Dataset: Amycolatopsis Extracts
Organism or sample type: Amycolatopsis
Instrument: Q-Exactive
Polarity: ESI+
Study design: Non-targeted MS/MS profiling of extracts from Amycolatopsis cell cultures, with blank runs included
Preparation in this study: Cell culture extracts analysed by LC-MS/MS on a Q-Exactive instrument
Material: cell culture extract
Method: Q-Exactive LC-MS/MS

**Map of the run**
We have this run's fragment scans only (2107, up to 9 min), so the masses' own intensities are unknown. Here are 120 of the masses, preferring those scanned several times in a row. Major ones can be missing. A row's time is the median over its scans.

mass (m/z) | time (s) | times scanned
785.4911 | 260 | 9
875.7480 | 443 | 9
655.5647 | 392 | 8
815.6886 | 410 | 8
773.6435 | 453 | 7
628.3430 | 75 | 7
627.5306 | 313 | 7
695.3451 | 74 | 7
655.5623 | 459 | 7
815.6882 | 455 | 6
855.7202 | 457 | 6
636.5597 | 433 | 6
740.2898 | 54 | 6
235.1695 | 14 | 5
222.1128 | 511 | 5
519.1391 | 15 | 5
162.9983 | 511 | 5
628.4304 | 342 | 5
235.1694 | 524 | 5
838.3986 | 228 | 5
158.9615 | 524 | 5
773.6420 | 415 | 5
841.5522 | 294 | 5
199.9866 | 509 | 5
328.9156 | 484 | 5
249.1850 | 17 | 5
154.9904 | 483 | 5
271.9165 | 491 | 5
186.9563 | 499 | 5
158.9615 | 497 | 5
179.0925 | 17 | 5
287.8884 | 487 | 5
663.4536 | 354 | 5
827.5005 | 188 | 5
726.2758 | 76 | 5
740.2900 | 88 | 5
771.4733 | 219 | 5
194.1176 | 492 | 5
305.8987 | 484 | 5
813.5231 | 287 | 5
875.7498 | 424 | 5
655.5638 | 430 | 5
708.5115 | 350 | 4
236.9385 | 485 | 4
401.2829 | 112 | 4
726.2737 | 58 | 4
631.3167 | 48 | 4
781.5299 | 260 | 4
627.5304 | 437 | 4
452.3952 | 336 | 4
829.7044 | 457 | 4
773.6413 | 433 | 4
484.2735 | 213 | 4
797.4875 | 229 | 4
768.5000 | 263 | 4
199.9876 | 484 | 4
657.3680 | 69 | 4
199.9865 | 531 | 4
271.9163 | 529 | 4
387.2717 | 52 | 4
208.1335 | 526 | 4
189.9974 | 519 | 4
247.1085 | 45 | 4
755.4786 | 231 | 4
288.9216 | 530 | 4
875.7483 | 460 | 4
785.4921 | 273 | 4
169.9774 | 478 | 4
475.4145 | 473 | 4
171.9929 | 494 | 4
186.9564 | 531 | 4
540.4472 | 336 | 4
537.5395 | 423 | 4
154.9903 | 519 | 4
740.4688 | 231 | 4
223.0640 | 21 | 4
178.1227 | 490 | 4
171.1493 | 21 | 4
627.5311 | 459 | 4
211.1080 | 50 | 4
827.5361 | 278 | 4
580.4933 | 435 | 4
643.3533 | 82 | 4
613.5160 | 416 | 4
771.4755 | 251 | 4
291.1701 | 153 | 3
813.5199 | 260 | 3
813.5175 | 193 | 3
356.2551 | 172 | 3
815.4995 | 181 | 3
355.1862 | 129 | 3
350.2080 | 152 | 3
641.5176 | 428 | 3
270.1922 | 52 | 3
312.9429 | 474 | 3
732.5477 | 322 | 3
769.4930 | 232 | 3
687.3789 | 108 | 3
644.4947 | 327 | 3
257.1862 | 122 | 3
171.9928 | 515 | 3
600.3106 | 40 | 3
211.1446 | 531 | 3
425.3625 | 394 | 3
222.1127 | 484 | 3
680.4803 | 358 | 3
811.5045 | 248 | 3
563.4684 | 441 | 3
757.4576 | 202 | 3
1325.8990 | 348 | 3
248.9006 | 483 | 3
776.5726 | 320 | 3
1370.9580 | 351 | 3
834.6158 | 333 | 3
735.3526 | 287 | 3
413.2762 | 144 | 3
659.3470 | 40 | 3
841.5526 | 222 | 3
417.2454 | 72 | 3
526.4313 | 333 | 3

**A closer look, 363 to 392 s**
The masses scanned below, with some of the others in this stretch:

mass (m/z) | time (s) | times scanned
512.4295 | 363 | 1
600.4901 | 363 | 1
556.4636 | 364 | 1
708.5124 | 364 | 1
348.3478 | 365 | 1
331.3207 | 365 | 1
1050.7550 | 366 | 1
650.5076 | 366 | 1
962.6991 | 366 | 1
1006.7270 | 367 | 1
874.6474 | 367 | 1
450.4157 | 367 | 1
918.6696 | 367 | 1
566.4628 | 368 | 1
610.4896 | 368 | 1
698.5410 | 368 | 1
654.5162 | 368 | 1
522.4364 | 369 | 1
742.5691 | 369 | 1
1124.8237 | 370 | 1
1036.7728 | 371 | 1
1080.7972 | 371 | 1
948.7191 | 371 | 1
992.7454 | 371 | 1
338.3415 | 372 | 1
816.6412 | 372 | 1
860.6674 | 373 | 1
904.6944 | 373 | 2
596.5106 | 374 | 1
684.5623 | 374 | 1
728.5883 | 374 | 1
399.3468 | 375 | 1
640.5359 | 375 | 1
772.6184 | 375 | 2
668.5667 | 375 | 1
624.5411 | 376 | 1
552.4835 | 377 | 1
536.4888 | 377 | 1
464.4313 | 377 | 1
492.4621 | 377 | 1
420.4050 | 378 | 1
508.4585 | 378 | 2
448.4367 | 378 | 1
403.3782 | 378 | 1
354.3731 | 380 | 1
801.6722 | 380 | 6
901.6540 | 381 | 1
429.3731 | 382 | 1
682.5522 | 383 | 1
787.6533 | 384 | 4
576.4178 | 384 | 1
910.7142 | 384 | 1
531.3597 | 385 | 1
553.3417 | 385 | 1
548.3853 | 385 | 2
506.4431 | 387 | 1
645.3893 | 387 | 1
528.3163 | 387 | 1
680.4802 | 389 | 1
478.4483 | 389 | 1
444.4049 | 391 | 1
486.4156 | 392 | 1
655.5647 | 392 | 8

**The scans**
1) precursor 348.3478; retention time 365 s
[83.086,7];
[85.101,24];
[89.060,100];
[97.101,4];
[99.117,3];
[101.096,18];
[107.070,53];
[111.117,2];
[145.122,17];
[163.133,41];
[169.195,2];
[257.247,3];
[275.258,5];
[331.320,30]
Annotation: Ion C20H46NO3+, likely [M+NH4]+ of C20H42O3; structure open. Estimated probability 0.94. Class: Organooxygen compounds.
Chance of each structure for C20H42O3 [M+NH4]+: 1-[2-(2-butoxyethoxy)ethoxy]dodecane, CCCCCCCCCCCCOCCOCCOCCCC: 44% | other: 56%
Peaks: 83.086 = C6H11+ | 85.101 = C6H13+ | 101.096 = C6H13O+ | 107.070 = C4H11O3+ | 145.122 = C8H17O2+ | 163.133 = C8H19O3+ | 275.258 = C16H35O3+ loss of C4H11N | 331.320 = C20H43O3+ loss of NH3

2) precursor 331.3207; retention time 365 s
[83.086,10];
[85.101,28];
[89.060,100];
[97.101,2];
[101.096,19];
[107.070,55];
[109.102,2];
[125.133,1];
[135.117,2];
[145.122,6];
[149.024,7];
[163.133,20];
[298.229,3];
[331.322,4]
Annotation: Comes out with scan 1, and together they fit one molecule, C20H42O3, as [M+NH4]+ there and [M+H]+ here. [M+H]+ of C20H42O3; a weak lead is 1-[2-(2-butoxyethoxy)ethoxy]dodecane, CCCCCCCCCCCCOCCOCCOCCCC or something close to it. Estimated probability 0.51. Class: Organooxygen compounds.
Chance of each structure for C20H42O3 [M+H]+: 1-[2-(2-butoxyethoxy)ethoxy]dodecane, CCCCCCCCCCCCOCCOCCOCCCC: 30% | 2-(2-hexadecoxyethoxy)ethanol, CCCCCCCCCCCCCCCCOCCOCCO: 4% | other: 66%
Peaks: 83.086 = C6H11+ | 85.101 = C6H13+ | 101.096 = C6H13O+ | 107.070 = C4H11O3+ | 145.122 = C8H17O2+ | 163.133 = C8H19O3+ | 331.322 = C20H43O3+ precursor

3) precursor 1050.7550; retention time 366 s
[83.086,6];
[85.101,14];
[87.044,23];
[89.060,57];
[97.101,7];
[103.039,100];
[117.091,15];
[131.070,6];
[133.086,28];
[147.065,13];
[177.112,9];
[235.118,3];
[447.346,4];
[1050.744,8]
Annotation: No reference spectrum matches. No confident formula. Fragments with one fitting formula: 103.039 C4H7O3+, 97.101 C7H13+, 89.060 C4H9O2+, 87.044 C4H7O2+, 85.101 C6H13+, 83.086 C6H11+.

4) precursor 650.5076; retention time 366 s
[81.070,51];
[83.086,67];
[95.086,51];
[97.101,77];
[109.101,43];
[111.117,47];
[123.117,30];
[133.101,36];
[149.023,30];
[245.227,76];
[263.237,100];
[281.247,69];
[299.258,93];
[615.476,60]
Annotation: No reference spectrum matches. No confident formula. Fragments with one fitting formula: 133.101 C10H13+, 123.117 C9H15+, 111.117 C8H15+, 109.101 C8H13+, 97.101 C7H13+, 95.086 C7H11+, 83.086 C6H11+, 81.070 C6H9+.

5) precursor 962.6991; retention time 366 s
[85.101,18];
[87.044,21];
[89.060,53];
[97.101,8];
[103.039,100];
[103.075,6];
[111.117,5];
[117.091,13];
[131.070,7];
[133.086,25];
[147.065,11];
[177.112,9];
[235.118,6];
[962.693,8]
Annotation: Ion C48H100NO17+, likely [M+NH4]+ of C48H96O17; structure open. Estimated probability 0.86.
Chance of each structure for C48H96O17 [M+NH4]+: CCCCCCCCCCCCCCCCCCOCCOCCOCCOCCOCCOCCOCCOCCOCCOCCOCCOCCOCCOCCOCC(=O)O (in silico): 12% | other: 88%
Peaks: 85.101 = C6H13+ | 87.044 = C4H7O2+ | 89.060 = C4H9O2+ | 97.101 = C7H13+ | 103.039 = C4H7O3+ | 103.075 = C5H11O2+ | 111.117 = C8H15+ | 117.091 = C6H13O2+ | 131.070 = C6H11O3+ | 133.086 = C6H13O3+ | 147.065 = C6H11O4+ | 177.112 = C8H17O4+ | 235.118 = C10H19O6+ | 962.693 = C48H100NO17+ precursor

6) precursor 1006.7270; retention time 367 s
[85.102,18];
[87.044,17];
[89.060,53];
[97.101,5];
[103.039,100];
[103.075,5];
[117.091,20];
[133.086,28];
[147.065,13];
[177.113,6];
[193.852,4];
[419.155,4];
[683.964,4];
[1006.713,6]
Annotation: Ion C50H104NO18+, likely [M+NH4]+ of C50H100O18; structure open. Estimated probability 0.84.
Chance of each structure for C50H100O18 [M+NH4]+: CCCCCCCCCCCCCCCCCCOCCOCCOCCOCCOCCOCCOCCOCCOCCOCCOCCOCCOCCOCCOCCOCC(=O)O (in silico): 13% | other: 87%
Peaks: 85.102 = C6H13+ | 87.044 = C4H7O2+ | 89.060 = C4H9O2+ | 97.101 = C7H13+ | 103.039 = C4H7O3+ | 103.075 = C5H11O2+ | 117.091 = C6H13O2+ | 133.086 = C6H13O3+ | 147.065 = C6H11O4+ | 177.113 = C8H17O4+ | 419.155 = C18H27O11+

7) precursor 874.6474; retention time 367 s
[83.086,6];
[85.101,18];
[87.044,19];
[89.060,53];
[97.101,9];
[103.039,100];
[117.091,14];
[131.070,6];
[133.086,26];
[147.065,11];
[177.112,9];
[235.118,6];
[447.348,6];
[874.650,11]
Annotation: Ion formula probably C44H92NO15+. Estimated probability 0.56.
Chance of each structure for C44H88O15 [M+NH4]+: CCCCCCCCCCCCCCCCCCOCCOCCOCCOCCOCCOCCOCCOCCOCCOCCOCCOCCOCC(=O)O: 44% | other: 56%
Peaks: 83.086 = C6H11+ | 85.101 = C6H13+ | 87.044 = C4H7O2+ | 89.060 = C4H9O2+ | 97.101 = C7H13+ | 103.039 = C4H7O3+ | 117.091 = C6H13O2+ | 131.070 = C6H11O3+ | 133.086 = C6H13O3+ | 147.065 = C6H11O4+ | 177.112 = C8H17O4+ | 235.118 = C10H19O6+ | 447.348 = C28H47O4+ | 874.650 = C44H92NO15+ precursor

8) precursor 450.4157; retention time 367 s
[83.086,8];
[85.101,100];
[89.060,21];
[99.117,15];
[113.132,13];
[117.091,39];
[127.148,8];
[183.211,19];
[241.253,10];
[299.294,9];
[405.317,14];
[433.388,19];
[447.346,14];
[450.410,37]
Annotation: Ion C25H56NO5+, likely [M+NH4]+ of C25H52O5; structure open. Estimated probability 0.95. Class: Organooxygen compounds.
Chance of each structure for C25H52O5 [M+NH4]+: CCCCCCCCCCCCCOCC(C)OCC(C)OCC(C)OCC(C)O (in silico): 17% | CC(C)CCCCCCCCCCOCC(C)OCC(C)OCC(C)OCC(C)O (in silico): 3% | other: 80%
Peaks: 83.086 = C6H11+ | 85.101 = C6H13+ | 99.117 = C7H15+ | 113.132 = C8H17+ | 117.091 = C6H13O2+ | 127.148 = C9H19+ | 183.211 = C13H27+ | 241.253 = C16H33O+ | 433.388 = C25H53O5+ loss of NH3 | 450.410 = C25H56NO5+ precursor

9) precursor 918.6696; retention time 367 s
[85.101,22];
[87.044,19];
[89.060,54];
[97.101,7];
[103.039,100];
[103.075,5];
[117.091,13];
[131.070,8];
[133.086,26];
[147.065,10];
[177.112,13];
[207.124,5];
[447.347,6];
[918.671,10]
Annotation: Ion C46H96NO16+, likely [M+NH4]+ of C46H92O16; structure open. Estimated probability 0.74.
Chance of each structure for C46H92O16 [M+NH4]+: CCCCCCCCCCCCCCCCCCOCCOCCOCCOCCOCCOCCOCCOCCOCCOCCOCCOCCOCCOCC(=O)O (in silico): 13% | other: 87%
Peaks: 85.101 = C6H13+ | 87.044 = C4H7O2+ | 89.060 = C4H9O2+ | 97.101 = C7H13+ | 103.039 = C4H7O3+ | 103.075 = C5H11O2+ | 117.091 = C6H13O2+ | 131.070 = C6H11O3+ | 133.086 = C6H13O3+ | 147.065 = C6H11O4+ | 177.112 = C8H17O4+ | 447.347 = C28H47O4+ | 918.671 = C46H96NO16+ precursor

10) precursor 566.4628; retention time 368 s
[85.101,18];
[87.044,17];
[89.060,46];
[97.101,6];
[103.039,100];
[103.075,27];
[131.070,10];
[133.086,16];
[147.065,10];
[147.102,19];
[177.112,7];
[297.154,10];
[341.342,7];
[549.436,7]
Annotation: Ion C30H64NO8+, likely [M+NH4]+ of C30H60O8; structure open. Estimated probability 0.88.
Chance of each structure for C30H60O8 [M+NH4]+: CCCCCCCCCCCCCCCCCCOCCOCCOCCOCCOCCOCC(=O)O: 44% | CC(C)CCCCCCCCCCCCCCCOCCOCCOCCOCCOCCOCC(=O)O: 9% | other: 47%
Peaks: 85.101 = C6H13+ | 87.044 = C4H7O2+ | 97.101 = C7H13+ | 103.039 = C4H7O3+ | 103.075 = C5H11O2+ | 131.070 = C6H11O3+ | 147.065 = C6H11O4+ | 147.102 = C7H15O3+ | 297.154 = C12H25O8+ | 341.342 = C22H45O2+ | 549.436 = C30H61O8+ loss of NH3

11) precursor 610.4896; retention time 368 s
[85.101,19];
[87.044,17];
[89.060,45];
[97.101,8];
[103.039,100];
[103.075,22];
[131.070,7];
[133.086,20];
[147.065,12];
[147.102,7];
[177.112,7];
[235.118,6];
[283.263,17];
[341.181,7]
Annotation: [M+NH4]+ of C32H64O9; a weak lead is CCCCCCCCCCCCCCCCCCOCCOCCOCCOCCOCCOCCOCC(=O)O or something close to it. Estimated probability 0.66. Class: Carboxylic acids and derivatives.
Peaks: 85.101 = C6H13+ | 87.044 = C4H7O2+ | 97.101 = C7H13+ | 103.039 = C4H7O3+ | 103.075 = C5H11O2+ | 131.070 = C6H11O3+ | 147.065 = C6H11O4+ | 147.102 = C7H15O3+ | 235.118 = C10H19O6+ | 283.263 = C18H35O2+ | 341.181 = C14H29O9+

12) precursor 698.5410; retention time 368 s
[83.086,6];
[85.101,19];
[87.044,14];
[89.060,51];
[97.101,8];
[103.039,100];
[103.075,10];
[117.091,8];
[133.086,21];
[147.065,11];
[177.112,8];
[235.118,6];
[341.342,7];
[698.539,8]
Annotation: Ion C36H76NO11+, likely [M+NH4]+ of C36H72O11; structure open. Estimated probability 0.99. Class: Carboxylic acids and derivatives.
Chance of each structure for C36H72O11 [M+NH4]+: CCCCCCCCCCCCCCCCCCOCCOCCOCCOCCOCCOCCOCCOCCOCC(=O)O: 49% | other: 51%
Peaks: 83.086 = C6H11+ | 85.101 = C6H13+ | 87.044 = C4H7O2+ | 89.060 = C4H9O2+ | 97.101 = C7H13+ | 103.039 = C4H7O3+ | 103.075 = C5H11O2+ | 117.091 = C6H13O2+ | 133.086 = C6H13O3+ | 147.065 = C6H11O4+ | 177.112 = C8H17O4+ | 235.118 = C10H19O6+ | 341.342 = C22H45O2+ | 698.539 = C36H76NO11+ precursor

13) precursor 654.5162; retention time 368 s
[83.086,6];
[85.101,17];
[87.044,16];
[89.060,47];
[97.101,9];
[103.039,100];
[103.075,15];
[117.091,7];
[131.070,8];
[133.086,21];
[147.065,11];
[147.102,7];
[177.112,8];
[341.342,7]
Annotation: [M+NH4]+ of C34H68O10; a weak lead is CCCCCCCCCCCCCCCCCCOCCOCCOCCOCCOCCOCCOCCOCC(=O)O or something close to it. Estimated probability 0.69. Class: Carboxylic acids and derivatives.
Peaks: 83.086 = C6H11+ | 85.101 = C6H13+ | 87.044 = C4H7O2+ | 97.101 = C7H13+ | 103.039 = C4H7O3+ | 103.075 = C5H11O2+ | 117.091 = C6H13O2+ | 131.070 = C6H11O3+ | 147.065 = C6H11O4+ | 147.102 = C7H15O3+ | 341.342 = C22H45O2+

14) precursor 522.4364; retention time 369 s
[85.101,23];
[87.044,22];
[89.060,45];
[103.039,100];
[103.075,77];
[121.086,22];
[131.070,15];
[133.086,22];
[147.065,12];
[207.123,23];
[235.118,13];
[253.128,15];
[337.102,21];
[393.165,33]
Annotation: [M+NH4]+ of C28H56O7; a weak lead is CCCCCCCCCCCCCCCCCCOCCOCCOCCOCCOCC(=O)O or something close to it. Estimated probability 0.67.
Peaks: 85.101 = C6H13+ | 87.044 = C4H7O2+ | 103.039 = C4H7O3+ | 103.075 = C5H11O2+ | 121.086 = C5H13O3+ | 131.070 = C6H11O3+ | 147.065 = C6H11O4+ | 207.123 = C9H19O5+ | 235.118 = C10H19O6+ | 253.128 = C10H21O7+

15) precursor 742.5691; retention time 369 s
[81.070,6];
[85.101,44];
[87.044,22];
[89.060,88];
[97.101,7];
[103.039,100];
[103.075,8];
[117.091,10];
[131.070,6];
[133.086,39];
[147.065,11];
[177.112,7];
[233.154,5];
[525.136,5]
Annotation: [M+NH4]+ of C38H76O12; a weak lead is CCCCCCCCCCCCCCCCCCOCCOCCOCCOCCOCCOCCOCCOCCOCCOCC(=O)O or something close to it. Estimated probability 0.55. Class: Carboxylic acids and derivatives.
Peaks: 81.070 = C6H9+ | 85.101 = C6H13+ | 87.044 = C4H7O2+ | 89.060 = C4H9O2+ | 97.101 = C7H13+ | 103.039 = C4H7O3+ | 103.075 = C5H11O2+ | 117.091 = C6H13O2+ | 131.070 = C6H11O3+ | 133.086 = C6H13O3+ | 147.065 = C6H11O4+ | 177.112 = C8H17O4+ | 233.154 = C15H21O2+

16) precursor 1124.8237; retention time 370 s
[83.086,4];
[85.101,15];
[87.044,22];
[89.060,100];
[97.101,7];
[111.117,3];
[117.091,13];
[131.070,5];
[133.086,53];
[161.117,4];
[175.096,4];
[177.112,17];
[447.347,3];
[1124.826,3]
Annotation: [M+NH4]+ of C56H114O20; a weak lead is CCCCCCCCCCCCCCCCCCOCCOCCOCCOCCOCCOCCOCCOCCOCCOCCOCCOCCOCCOCCOCCOCCOCCOCCOCCO or something close to it. Estimated probability 0.51.
Chance of each structure for C56H114O20 [M+NH4]+: CCCCCCCCCCCCCCCCCCOCCOCCOCCOCCOCCOCCOCCOCCOCCOCCOCCOCCOCCOCCOCCOCCOCCOCCOCCO: 41% | other: 59%
Peaks: 83.086 = C6H11+ | 85.101 = C6H13+ | 87.044 = C4H7O2+ | 89.060 = C4H9O2+ | 97.101 = C7H13+ | 117.091 = C6H13O2+ | 131.070 = C6H11O3+ | 133.086 = C6H13O3+ | 177.112 = C8H17O4+ | 1124.826 = C56H118NO20+ precursor

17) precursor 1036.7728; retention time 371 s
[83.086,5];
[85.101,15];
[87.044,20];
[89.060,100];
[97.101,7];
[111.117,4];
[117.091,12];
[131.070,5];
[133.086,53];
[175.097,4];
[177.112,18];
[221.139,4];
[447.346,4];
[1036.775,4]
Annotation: Ion C52H110NO18+, likely [M+NH4]+ of C52H106O18; structure open. Estimated probability 0.84.
Chance of each structure for C52H106O18 [M+NH4]+: CCCCCCCCCCCCCCCCCCOCCOCCOCCOCCOCCOCCOCCOCCOCCOCCOCCOCCOCCOCCOCCOCCOCCO: 48% | other: 52%
Peaks: 83.086 = C6H11+ | 85.101 = C6H13+ | 87.044 = C4H7O2+ | 89.060 = C4H9O2+ | 97.101 = C7H13+ | 117.091 = C6H13O2+ | 131.070 = C6H11O3+ | 133.086 = C6H13O3+ | 177.112 = C8H17O4+ | 1036.775 = C52H110NO18+ precursor

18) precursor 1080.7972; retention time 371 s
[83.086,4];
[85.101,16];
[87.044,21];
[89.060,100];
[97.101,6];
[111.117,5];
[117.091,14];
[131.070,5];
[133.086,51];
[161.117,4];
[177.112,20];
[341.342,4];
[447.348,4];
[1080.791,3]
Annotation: Ion C54H114NO19+, likely [M+NH4]+ of C54H110O19; structure open. Estimated probability 0.88. Class: Organooxygen compounds.
Chance of each structure for C54H110O19 [M+NH4]+: CCCCCCCCCCCCCCCCCCOCCOCCOCCOCCOCCOCCOCCOCCOCCOCCOCCOCCOCCOCCOCCOCCOCCOCCO: 48% | other: 52%
Peaks: 83.086 = C6H11+ | 85.101 = C6H13+ | 87.044 = C4H7O2+ | 89.060 = C4H9O2+ | 97.101 = C7H13+ | 111.117 = C8H15+ | 117.091 = C6H13O2+ | 131.070 = C6H11O3+ | 133.086 = C6H13O3+ | 177.112 = C8H17O4+ | 447.348 = C28H47O4+ | 1080.791 = C54H114NO19+ precursor

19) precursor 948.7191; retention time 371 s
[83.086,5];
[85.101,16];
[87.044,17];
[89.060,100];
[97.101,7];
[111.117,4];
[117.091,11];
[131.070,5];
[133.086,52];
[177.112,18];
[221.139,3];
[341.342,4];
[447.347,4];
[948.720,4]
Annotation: Ion C48H102NO16+, likely [M+NH4]+ of C48H98O16; structure open. Estimated probability 0.89.
Chance of each structure for C48H98O16 [M+NH4]+: CCCCCCCCCCCCCCCCCCOCCOCCOCCOCCOCCOCCOCCOCCOCCOCCOCCOCCOCCOCCOCCO: 48% | other: 52%
Peaks: 83.086 = C6H11+ | 85.101 = C6H13+ | 87.044 = C4H7O2+ | 89.060 = C4H9O2+ | 97.101 = C7H13+ | 111.117 = C8H15+ | 117.091 = C6H13O2+ | 131.070 = C6H11O3+ | 133.086 = C6H13O3+ | 177.112 = C8H17O4+ | 948.720 = C48H102NO16+ precursor

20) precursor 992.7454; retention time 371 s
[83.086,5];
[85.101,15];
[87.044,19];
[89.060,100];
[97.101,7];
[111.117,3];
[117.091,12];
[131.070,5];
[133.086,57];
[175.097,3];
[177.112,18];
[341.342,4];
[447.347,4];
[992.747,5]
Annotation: [M+NH4]+ of C50H102O17; a weak lead is CCCCCCCCCCCCCCCCCCOCCOCCOCCOCCOCCOCCOCCOCCOCCOCCOCCOCCOCCOCCOCCOCCO or something close to it. Estimated probability 0.53.
Peaks: 83.086 = C6H11+ | 85.101 = C6H13+ | 87.044 = C4H7O2+ | 89.060 = C4H9O2+ | 97.101 = C7H13+ | 117.091 = C6H13O2+ | 131.070 = C6H11O3+ | 133.086 = C6H13O3+ | 177.112 = C8H17O4+ | 447.347 = C28H47O4+ | 992.747 = C50H106NO17+ precursor

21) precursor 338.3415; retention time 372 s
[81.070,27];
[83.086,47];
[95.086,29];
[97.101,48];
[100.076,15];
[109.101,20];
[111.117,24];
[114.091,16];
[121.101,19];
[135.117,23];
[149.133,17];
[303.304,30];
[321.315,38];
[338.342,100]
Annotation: Ion C22H44NO+, likely [M+H]+ of C22H43NO; structure open. Estimated probability 0.97. Class: Fatty Acyls.
Peaks: 81.070 = C6H9+ | 83.086 = C6H11+ | 95.086 = C7H11+ | 97.101 = C7H13+ | 100.076 = C5H10NO+ | 109.101 = C8H13+ | 111.117 = C8H15+ | 114.091 = C6H12NO+ | 121.101 = C9H13+ | 135.117 = C10H15+ | 149.133 = C11H17+ | 303.304 = C22H39+ loss of H2O + NH3 | 321.315 = C22H41O+ loss of NH3 | 338.342 = C22H44NO+ precursor

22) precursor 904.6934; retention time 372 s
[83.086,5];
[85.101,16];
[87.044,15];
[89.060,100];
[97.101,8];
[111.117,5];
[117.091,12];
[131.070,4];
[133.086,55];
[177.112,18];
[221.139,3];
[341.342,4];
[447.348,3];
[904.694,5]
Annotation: Ion C46H98NO15+, likely [M+NH4]+ of C46H94O15; structure open. Estimated probability 0.88. Class: Organooxygen compounds.
Chance of each structure for C46H94O15 [M+NH4]+: CCCCCCCCCCCCCCCCCCOCCOCCOCCOCCOCCOCCOCCOCCOCCOCCOCCOCCOCCOCCO: 48% | other: 52%
Peaks: 83.086 = C6H11+ | 85.101 = C6H13+ | 87.044 = C4H7O2+ | 89.060 = C4H9O2+ | 97.101 = C7H13+ | 111.117 = C8H15+ | 117.091 = C6H13O2+ | 131.070 = C6H11O3+ | 133.086 = C6H13O3+ | 177.112 = C8H17O4+ | 341.342 = C22H45O2+ | 904.694 = C46H98NO15+ precursor

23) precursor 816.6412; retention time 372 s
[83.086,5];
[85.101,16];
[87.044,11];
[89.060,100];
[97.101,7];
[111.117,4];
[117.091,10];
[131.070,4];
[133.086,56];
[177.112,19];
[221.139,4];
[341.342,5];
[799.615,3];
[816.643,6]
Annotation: Ion C42H90NO13+, likely [M+NH4]+ of C42H86O13; structure open. Estimated probability 0.97. Class: Organooxygen compounds.
Peaks: 83.086 = C6H11+ | 85.101 = C6H13+ | 87.044 = C4H7O2+ | 89.060 = C4H9O2+ | 97.101 = C7H13+ | 111.117 = C8H15+ | 117.091 = C6H13O2+ | 133.086 = C6H13O3+ | 177.112 = C8H17O4+ | 341.342 = C22H45O2+ | 816.643 = C42H90NO13+ precursor

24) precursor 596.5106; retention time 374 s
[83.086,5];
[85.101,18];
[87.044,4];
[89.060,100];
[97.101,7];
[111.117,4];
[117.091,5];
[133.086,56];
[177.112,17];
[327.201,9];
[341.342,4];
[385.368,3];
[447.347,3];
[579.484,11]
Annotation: Ion C32H70NO8+, likely [M+NH4]+ of C32H66O8; structure open. Estimated probability 0.97. Class: Organooxygen compounds.
Chance of each structure for C32H66O8 [M+NH4]+: CCCCCCCCCCCCCCCCCCOCCOCCOCCOCCOCCOCCOCCO: 51% | other: 49%
Peaks: 83.086 = C6H11+ | 85.101 = C6H13+ | 97.101 = C7H13+ | 111.117 = C8H15+ | 117.091 = C6H13O2+ | 327.201 = C14H31O8+ | 579.484 = C32H67O8+ loss of NH3

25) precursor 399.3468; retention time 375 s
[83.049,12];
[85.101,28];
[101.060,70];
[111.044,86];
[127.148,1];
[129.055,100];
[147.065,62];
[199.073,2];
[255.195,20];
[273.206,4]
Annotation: Ion C24H47O4+, likely [M+H]+ of C24H46O4; structure open. Estimated probability 0.99. Class: Fatty Acyls.
Chance of each structure for C24H46O4 [M+H]+: bis(7-methyloctyl) hexanedioate, CC(C)CCCCCCOC(=O)CCCCC(=O)OCCCCCCC(C)C: 20% | dinonyl hexanedioate, CCCCCCCCCOC(=O)CCCCC(=O)OCCCCCCCCC: 4% | other: 76%
Peaks: 83.049 = C5H7O+ | 85.101 = C6H13+ | 101.060 = C5H9O2+ | 111.044 = C6H7O2+ | 129.055 = C6H9O3+ | 147.065 = C6H11O4+ | 255.195 = C15H27O3+ | 273.206 = C15H29O4+

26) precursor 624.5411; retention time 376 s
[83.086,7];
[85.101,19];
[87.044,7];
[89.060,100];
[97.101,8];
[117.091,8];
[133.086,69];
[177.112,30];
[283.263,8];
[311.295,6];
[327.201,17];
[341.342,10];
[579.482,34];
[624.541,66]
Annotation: Ion C34H74NO8+, likely [M+NH4]+ of C34H70O8; structure open. Estimated probability 0.95. Class: Organooxygen compounds.
Chance of each structure for C34H70O8 [M+NH4]+: CCCCCCCCCCCCCCCCCCCCOCCOCCOCCOCCOCCOCCOCCO (in silico): 16% | CC(C)CCCC(C)CCCC(C)CCCC(C)CCOCCOCCOCCOCCOCCOCCOCCO: 6% | other: 78%
Peaks: 83.086 = C6H11+ | 85.101 = C6H13+ | 87.044 = C4H7O2+ | 97.101 = C7H13+ | 117.091 = C6H13O2+ | 283.263 = C18H35O2+ | 311.295 = C20H39O2+ | 327.201 = C14H31O8+ | 341.342 = C22H45O2+ | 579.482 = C32H67O8+ loss of C2H7N | 624.541 = C34H74NO8+ precursor

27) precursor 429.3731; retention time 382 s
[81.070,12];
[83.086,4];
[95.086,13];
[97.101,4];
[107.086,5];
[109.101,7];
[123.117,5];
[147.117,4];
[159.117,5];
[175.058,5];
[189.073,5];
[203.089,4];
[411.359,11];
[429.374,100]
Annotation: Ion C29H49O2+, likely [M+H]+ of C29H48O2; structure open. Estimated probability 0.90.
Chance of each structure for C29H48O2 [M+H]+: CCC(CCC(C)C1CCC2C3C(=O)C=C4CC(O)CCC4(C)C3CCC12C)C(C)C: 46% | Stigmastane-3,6-dione, CCC(CCC(C)C1CCC2C3CC(=O)C4CC(=O)CCC4(C)C3CCC12C)C(C)C: 8% | CCC(CCC(C)C1CCC2C3C(C=O)=C4CC(O)CCC4(C)C3CCC12C)C(C)C: 4% | CCC(CCC(C)C1CCC2C3C(=O)C(=O)C4CCCCC4(C)C3CCC12C)C(C)C: 3% | other: 39%
Peaks: 81.070 = C6H9+ | 83.086 = C6H11+ | 95.086 = C7H11+ | 97.101 = C7H13+ | 107.086 = C8H11+ | 109.101 = C8H13+ | 123.117 = C9H15+ | 147.117 = C11H15+ | 159.117 = C12H15+ | 429.374 = C29H49O2+ precursor

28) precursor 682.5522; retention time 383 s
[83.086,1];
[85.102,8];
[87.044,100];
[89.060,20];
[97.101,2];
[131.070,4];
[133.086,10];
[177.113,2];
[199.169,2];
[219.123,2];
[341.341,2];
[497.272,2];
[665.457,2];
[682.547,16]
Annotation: Ion C36H76NO10+, likely [M+NH4]+ of C36H72O10; structure open. Estimated probability 0.96. Class: Carboxylic acids and derivatives.
Chance of each structure for C36H72O10 [M+NH4]+: CCCCCCCCCCCCCCCCCCOCCOCCOCCOCCOCCOCCOCCOCCOC(C)=O: 43% | other: 57%
Peaks: 85.102 = C6H13+ | 87.044 = C4H7O2+ | 131.070 = C6H11O3+ | 682.547 = C36H76NO10+ precursor

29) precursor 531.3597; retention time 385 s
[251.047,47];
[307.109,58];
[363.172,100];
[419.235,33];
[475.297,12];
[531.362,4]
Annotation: Ion C32H52O4P+, likely [M+H]+ of C32H51O4P; structure open. Estimated probability 0.97. Class: Organic phosphoric acids and derivatives.
Chance of each structure for C32H51O4P [M+H]+: CCCCOP(=O)(Oc1ccc(C(C)(C)C)cc1C(C)(C)C)Oc1ccc(C(C)(C)C)cc1C(C)(C)C (in silico): 16% | other: 84%
Peaks: 251.047 = C12H12O4P+ | 307.109 = C16H20O4P+ | 363.172 = C20H28O4P+ | 419.235 = C24H36O4P+ | 475.297 = C28H44O4P+ loss of C4H8 | 531.362 = C32H52O4P+ precursor

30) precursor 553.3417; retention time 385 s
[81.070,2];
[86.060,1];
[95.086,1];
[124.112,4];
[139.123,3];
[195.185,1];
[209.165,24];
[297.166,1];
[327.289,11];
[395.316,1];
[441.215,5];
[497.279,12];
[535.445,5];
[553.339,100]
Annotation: Comes out with scan 29, and together they fit one molecule, C32H51O4P, as [M+H]+ there and [M+Na]+ here. So this ion is probably C32H51NaO4P+.

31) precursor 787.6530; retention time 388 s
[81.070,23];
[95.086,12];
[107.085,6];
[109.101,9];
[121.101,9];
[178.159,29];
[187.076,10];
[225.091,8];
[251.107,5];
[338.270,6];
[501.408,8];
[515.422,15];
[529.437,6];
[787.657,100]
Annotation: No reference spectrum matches. No confident formula. Fragments with one fitting formula: 121.101 C9H13+, 109.101 C8H13+, 107.085 C8H11+, 95.086 C7H11+, 81.070 C6H9+.

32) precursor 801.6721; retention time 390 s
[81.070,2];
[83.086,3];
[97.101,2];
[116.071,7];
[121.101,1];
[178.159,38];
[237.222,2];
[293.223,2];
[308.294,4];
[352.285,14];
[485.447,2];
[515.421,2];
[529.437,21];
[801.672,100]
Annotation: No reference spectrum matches. No confident formula. Fragments with one fitting formula: 116.071 C5H10NO2+, 97.101 C7H13+, 83.086 C6H11+.

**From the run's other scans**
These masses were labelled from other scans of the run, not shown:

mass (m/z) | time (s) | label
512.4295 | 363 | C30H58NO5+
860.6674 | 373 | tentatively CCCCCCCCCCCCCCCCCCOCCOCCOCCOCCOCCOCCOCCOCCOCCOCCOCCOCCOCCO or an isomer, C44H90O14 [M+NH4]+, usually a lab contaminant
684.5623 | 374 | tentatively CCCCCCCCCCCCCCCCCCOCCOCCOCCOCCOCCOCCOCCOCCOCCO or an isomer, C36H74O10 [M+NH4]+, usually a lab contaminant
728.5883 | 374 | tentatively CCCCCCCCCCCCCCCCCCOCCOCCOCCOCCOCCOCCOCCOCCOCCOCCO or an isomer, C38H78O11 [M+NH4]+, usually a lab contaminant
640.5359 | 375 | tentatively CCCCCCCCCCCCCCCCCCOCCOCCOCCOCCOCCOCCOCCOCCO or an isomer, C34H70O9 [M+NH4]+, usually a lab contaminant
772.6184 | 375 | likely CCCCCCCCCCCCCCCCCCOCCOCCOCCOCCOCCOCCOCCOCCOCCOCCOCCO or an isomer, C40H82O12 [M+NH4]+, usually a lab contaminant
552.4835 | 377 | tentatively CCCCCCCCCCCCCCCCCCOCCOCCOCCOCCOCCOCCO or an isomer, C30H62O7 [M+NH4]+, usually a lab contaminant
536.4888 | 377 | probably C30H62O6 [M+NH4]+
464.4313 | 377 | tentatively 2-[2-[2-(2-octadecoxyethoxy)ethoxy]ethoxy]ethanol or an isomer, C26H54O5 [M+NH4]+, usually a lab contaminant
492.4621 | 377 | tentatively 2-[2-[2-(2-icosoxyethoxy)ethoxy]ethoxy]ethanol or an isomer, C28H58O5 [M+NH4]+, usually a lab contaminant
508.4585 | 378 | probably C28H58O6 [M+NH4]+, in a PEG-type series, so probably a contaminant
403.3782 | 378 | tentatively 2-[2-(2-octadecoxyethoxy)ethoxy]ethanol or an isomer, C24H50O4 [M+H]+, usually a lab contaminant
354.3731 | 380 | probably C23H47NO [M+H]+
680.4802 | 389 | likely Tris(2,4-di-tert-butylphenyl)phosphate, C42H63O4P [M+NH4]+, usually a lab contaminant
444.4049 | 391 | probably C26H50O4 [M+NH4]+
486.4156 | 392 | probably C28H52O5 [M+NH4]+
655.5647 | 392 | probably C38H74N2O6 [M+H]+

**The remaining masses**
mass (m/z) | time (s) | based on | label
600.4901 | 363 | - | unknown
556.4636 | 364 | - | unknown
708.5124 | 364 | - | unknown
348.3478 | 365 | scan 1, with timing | probably [M+NH4]+ of the molecule that gives 331.3207 (tentatively 1-[2-(2-butoxyethoxy)ethoxy]dodecane or an isomer), usually a lab contaminant
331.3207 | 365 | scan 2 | tentatively 1-[2-(2-butoxyethoxy)ethoxy]dodecane or an isomer, C20H42O3 [M+H]+, usually a lab contaminant
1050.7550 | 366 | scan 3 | unknown
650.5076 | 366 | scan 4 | unknown
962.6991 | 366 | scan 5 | probably C48H96O17 [M+NH4]+
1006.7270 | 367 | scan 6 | probably C50H100O18 [M+NH4]+
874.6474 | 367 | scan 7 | tentatively C44H92NO15+
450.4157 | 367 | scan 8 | probably C25H52O5 [M+NH4]+
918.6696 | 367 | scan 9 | probably C46H92O16 [M+NH4]+
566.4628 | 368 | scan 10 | probably C30H60O8 [M+NH4]+, in a PEG-type series, so probably a contaminant
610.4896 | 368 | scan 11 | tentatively CCCCCCCCCCCCCCCCCCOCCOCCOCCOCCOCCOCCOCC(=O)O or an isomer, C32H64O9 [M+NH4]+, usually a lab contaminant
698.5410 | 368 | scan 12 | probably C36H72O11 [M+NH4]+, in a PEG-type series, so probably a contaminant
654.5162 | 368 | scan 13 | tentatively CCCCCCCCCCCCCCCCCCOCCOCCOCCOCCOCCOCCOCCOCC(=O)O or an isomer, C34H68O10 [M+NH4]+, usually a lab contaminant
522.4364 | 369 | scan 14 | tentatively CCCCCCCCCCCCCCCCCCOCCOCCOCCOCCOCC(=O)O or an isomer, C28H56O7 [M+NH4]+, usually a lab contaminant
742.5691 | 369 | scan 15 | tentatively CCCCCCCCCCCCCCCCCCOCCOCCOCCOCCOCCOCCOCCOCCOCCOCC(=O)O or an isomer, C38H76O12 [M+NH4]+, usually a lab contaminant
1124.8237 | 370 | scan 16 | tentatively CCCCCCCCCCCCCCCCCCOCCOCCOCCOCCOCCOCCOCCOCCOCCOCCOCCOCCOCCOCCOCCOCCOCCOCCOCCO or an isomer, C56H114O20 [M+NH4]+, usually a lab contaminant
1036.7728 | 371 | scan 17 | probably C52H106O18 [M+NH4]+, in a PEG-type series, so probably a contaminant
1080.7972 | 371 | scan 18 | probably C54H110O19 [M+NH4]+, in a PEG-type series, so probably a contaminant
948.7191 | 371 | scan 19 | probably C48H98O16 [M+NH4]+, in a PEG-type series, so probably a contaminant
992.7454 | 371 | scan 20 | tentatively CCCCCCCCCCCCCCCCCCOCCOCCOCCOCCOCCOCCOCCOCCOCCOCCOCCOCCOCCOCCOCCOCCO or an isomer, C50H102O17 [M+NH4]+, usually a lab contaminant
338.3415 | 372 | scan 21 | probably C22H43NO [M+H]+
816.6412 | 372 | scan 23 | probably C42H86O13 [M+NH4]+, in a PEG-type series, so probably a contaminant
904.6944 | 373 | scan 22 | probably C46H94O15 [M+NH4]+, in a PEG-type series, so probably a contaminant
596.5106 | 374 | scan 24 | probably C32H66O8 [M+NH4]+, in a PEG-type series, so probably a contaminant
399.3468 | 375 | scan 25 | probably C24H46O4 [M+H]+
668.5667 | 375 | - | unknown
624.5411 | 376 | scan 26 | probably C34H70O8 [M+NH4]+
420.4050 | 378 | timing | probably [M+NH4]+ of the molecule that gives 403.3782 (tentatively 2-[2-(2-octadecoxyethoxy)ethoxy]ethanol or an isomer), usually a lab contaminant
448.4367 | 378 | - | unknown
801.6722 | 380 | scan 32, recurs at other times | unknown (perhaps background, or a peak's tail)
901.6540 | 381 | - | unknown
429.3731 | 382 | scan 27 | probably C29H48O2 [M+H]+
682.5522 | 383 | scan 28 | probably C36H72O10 [M+NH4]+
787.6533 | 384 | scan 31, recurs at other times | unknown (perhaps background, or a peak's tail)
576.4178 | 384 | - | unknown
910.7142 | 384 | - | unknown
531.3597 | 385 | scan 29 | probably C32H51O4P [M+H]+
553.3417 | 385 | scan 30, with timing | probably [M+Na]+ of the molecule that gives 531.3597 (C32H51O4P)
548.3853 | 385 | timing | probably [M+NH4]+ of the molecule that gives 531.3597 (C32H51O4P)
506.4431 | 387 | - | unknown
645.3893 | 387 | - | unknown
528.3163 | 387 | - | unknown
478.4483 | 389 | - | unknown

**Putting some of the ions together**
- At 365 s, 2 masses probably come from one molecule, tentatively 1-[2-(2-butoxyethoxy)ethoxy]dodecane or an isomer (C20H42O3), usually a lab contaminant: 331.3207 [M+H]+ and 348.3478 [M+NH4]+.
- At 378 s, 2 masses probably come from one molecule, tentatively 2-[2-(2-octadecoxyethoxy)ethoxy]ethanol or an isomer (C24H50O4), usually a lab contaminant: 403.3782 [M+H]+ and 420.4050 [M+NH4]+.
- At 385 s, 3 masses probably come from one molecule, C32H51O4P: 531.3597 [M+H]+, 553.3417 [M+Na]+ and 548.3853 [M+NH4]+.